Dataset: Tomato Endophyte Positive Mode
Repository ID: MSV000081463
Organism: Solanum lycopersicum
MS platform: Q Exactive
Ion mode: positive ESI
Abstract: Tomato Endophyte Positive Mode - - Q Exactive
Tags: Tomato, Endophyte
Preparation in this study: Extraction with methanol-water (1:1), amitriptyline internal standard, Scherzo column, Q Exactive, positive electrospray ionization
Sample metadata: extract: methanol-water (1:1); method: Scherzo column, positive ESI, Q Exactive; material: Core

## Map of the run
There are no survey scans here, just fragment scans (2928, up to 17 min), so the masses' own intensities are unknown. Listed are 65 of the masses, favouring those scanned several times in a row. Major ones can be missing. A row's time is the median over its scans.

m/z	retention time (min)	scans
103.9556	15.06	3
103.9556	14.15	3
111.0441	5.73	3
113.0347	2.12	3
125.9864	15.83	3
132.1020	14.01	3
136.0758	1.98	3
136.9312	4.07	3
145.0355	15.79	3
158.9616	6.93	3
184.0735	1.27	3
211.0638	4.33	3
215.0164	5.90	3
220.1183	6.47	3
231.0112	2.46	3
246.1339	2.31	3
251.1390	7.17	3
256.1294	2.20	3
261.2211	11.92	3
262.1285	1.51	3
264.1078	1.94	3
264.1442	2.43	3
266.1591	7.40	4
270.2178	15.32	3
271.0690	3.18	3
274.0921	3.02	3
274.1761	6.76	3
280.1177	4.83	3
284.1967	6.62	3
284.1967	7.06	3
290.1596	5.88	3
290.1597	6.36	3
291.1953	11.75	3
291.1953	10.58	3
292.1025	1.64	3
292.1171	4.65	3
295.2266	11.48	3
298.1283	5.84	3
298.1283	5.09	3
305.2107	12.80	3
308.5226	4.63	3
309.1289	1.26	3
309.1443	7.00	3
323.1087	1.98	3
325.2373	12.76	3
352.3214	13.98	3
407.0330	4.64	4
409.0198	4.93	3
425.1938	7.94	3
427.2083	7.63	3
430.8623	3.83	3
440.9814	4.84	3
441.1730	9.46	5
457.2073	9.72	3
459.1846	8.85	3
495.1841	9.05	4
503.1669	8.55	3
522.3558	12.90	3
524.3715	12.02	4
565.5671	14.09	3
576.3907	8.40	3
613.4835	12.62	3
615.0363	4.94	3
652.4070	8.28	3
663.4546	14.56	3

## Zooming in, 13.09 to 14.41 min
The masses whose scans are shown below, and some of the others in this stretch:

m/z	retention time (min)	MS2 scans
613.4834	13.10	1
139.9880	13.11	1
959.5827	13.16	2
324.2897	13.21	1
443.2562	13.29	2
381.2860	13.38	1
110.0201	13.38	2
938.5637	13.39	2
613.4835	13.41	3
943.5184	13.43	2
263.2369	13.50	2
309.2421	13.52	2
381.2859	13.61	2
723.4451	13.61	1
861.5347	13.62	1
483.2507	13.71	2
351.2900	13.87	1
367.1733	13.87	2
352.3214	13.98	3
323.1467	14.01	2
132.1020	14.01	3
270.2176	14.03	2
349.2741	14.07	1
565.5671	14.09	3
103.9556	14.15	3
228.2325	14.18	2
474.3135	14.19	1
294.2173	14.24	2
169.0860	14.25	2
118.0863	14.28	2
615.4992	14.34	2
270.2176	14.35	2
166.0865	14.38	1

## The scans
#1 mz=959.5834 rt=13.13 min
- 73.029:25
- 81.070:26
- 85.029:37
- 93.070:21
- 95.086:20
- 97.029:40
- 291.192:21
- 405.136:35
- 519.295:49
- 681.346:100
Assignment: Low-mass fragments fit 97.029 C5H5O2+, 95.086 C7H11+, 93.070 C7H9+, 85.029 C4H5O2+, 81.070 C6H9+, 73.029 C3H5O2+. No confident formula. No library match.

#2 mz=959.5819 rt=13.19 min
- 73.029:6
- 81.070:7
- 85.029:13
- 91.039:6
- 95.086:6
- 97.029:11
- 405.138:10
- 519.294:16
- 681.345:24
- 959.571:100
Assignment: Low-mass fragments fit 97.029 C5H5O2+, 95.086 C7H11+, 91.039 C3H7O3+, 85.029 C4H5O2+, 81.070 C6H9+, 73.029 C3H5O2+. No confident formula. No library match.

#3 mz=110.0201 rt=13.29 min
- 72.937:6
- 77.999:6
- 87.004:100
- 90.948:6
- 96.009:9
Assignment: Likely inorganic or metal-containing ion.

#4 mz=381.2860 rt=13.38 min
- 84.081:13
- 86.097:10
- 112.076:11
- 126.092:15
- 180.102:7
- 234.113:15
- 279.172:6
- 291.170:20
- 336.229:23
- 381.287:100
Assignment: Neutral losses: C2H7N to 336.229. Low-mass fragments fit 126.092 C7H12NO+, 112.076 C6H10NO+, 86.097 C5H12N+, 84.081 C5H10N+. Commonly read as 86.097 (leucine or isoleucine immonium), 84.081 (lysine or pipecolate immonium), though other structures fit. Candidate ion formulas, none certain: C20H37N4O3+, score 0.09. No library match.

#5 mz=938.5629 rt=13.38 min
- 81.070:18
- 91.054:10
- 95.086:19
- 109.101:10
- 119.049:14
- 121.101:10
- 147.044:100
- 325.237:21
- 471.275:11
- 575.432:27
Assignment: Low-mass fragments fit 121.101 C9H13+, 109.101 C8H13+, 95.086 C7H11+, 91.054 C7H7+, 81.070 C6H9+. No confident formula. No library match.

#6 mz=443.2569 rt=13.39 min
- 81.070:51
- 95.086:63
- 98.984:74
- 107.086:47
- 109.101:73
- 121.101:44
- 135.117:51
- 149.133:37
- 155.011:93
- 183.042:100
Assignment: Best ion formula, uncertain: C23H40O6P+. This ion alone may not settle the call.
Peaks:
183.042 C5H12O5P+
155.011 C3H8O5P+
149.133 C11H17+
135.117 C10H15+
121.101 C9H13+
109.101 C8H13+
107.086 C8H11+
98.984 H4O4P+
95.086 C7H11+
81.070 C6H9+

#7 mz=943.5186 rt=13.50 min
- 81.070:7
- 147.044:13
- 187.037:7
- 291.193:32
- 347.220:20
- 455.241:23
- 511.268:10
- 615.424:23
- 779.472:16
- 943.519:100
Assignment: Low-mass fragments fit 81.070 C6H9+. No confident formula. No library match.

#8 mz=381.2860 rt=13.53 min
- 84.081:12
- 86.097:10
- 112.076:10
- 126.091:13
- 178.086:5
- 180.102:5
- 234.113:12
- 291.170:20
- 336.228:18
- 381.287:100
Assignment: Neutral losses: C2H7N to 336.228. Low-mass fragments fit 126.091 C7H12NO+, 112.076 C6H10NO+, 86.097 C5H12N+, 84.081 C5H10N+. Commonly read as 86.097 (leucine or isoleucine immonium), 84.081 (lysine or pipecolate immonium), though other structures fit. Candidate ion formulas, none certain: C20H37N4O3+, score 0.15. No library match.

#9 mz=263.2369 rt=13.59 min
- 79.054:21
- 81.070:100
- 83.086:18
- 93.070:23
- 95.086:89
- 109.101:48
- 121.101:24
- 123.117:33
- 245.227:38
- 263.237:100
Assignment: Ion formula C18H31O+; adduct and structure open. Class: Fatty Acyls.
Peaks:
263.237 C18H31O+ precursor
245.227 C18H29+ (H2O lost)
123.117 C9H15+ (C9H16O lost)
121.101 C9H13+ (C9H18O lost)
109.101 C8H13+ (C10H18O lost)
95.086 C7H11+ (C11H20O lost)
93.070 C7H9+ (C11H22O lost)
83.086 C6H11+ (C12H20O lost)
81.070 C6H9+ (C12H22O lost)
79.054 C6H7+ (C12H24O lost)

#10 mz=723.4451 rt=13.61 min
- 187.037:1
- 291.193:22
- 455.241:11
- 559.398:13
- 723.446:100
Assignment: C41H64NaO9+; most likely C41H64O9 as [M+Na]+. No structure assigned.
Peaks:
723.446 C41H64NaO9+ precursor
455.241 C25H36NaO6+
291.193 C16H28NaO3+

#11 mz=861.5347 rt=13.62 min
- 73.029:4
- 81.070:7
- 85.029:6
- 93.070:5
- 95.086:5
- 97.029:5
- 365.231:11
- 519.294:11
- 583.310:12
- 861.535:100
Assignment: C46H78NaO13+; most likely C46H78O13 as [M+Na]+. No structure assigned.
Peaks:
861.535 C46H78NaO13+ precursor
97.029 C5H5O2+
95.086 C7H11+
93.070 C7H9+
85.029 C4H5O2+
81.070 C6H9+
73.029 C3H5O2+

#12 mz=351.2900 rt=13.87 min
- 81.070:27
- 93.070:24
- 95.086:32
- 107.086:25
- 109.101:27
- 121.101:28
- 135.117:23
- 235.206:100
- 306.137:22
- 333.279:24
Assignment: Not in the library, but it fragments like FA 18:3;O offset by +56.0626 = +C4H8. (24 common, 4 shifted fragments) Likely C22H38O3, observed as [M+H]+. The formula is firmer than the structure.
Peaks:
333.279 C22H37O2+ (H2O lost)
235.206 C16H27O+ (C6H12O2 lost)
135.117 C10H15+
121.101 C9H13+
109.101 C8H13+
107.086 C8H11+
95.086 C7H11+
93.070 C7H9+
81.070 C6H9+

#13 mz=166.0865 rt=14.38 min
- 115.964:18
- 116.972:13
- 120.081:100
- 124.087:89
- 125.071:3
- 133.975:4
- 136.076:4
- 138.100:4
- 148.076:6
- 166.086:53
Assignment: Ion formula C9H12NO2+; adduct and structure open.

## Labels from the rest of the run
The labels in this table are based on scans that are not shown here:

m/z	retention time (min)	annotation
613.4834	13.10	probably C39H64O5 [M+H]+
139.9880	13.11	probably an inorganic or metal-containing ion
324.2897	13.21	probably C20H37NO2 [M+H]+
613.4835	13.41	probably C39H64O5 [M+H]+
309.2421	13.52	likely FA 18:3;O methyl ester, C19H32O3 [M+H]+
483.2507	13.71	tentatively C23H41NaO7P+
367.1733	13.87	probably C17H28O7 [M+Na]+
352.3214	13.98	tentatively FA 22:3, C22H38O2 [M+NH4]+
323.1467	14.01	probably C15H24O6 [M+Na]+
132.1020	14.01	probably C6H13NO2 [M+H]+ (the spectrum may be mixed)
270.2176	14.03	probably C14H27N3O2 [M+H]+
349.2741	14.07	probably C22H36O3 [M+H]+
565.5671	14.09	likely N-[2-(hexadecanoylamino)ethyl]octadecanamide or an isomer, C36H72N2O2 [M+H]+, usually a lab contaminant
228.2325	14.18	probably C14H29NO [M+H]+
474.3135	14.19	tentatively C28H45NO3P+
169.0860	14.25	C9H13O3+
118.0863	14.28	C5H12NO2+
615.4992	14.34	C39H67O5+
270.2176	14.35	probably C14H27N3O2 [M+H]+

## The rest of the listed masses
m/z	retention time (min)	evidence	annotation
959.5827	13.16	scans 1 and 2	unknown
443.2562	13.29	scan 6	tentatively C23H40O6P+
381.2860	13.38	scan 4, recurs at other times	unknown (perhaps background, or a peak's tail)
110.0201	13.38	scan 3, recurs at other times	probably an inorganic or metal-containing ion (perhaps background, or a peak's tail)
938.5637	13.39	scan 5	unknown
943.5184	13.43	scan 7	unknown
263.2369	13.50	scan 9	C18H31O+
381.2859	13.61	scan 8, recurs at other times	unknown (perhaps background, or a peak's tail)
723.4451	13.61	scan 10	probably C41H64O9 [M+Na]+
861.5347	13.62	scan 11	probably C46H78O13 [M+Na]+
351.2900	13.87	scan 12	probably C22H38O3 [M+H]+
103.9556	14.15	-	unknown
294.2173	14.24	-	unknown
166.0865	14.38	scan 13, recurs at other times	probably C9H12NO2+ (perhaps background, or a peak's tail)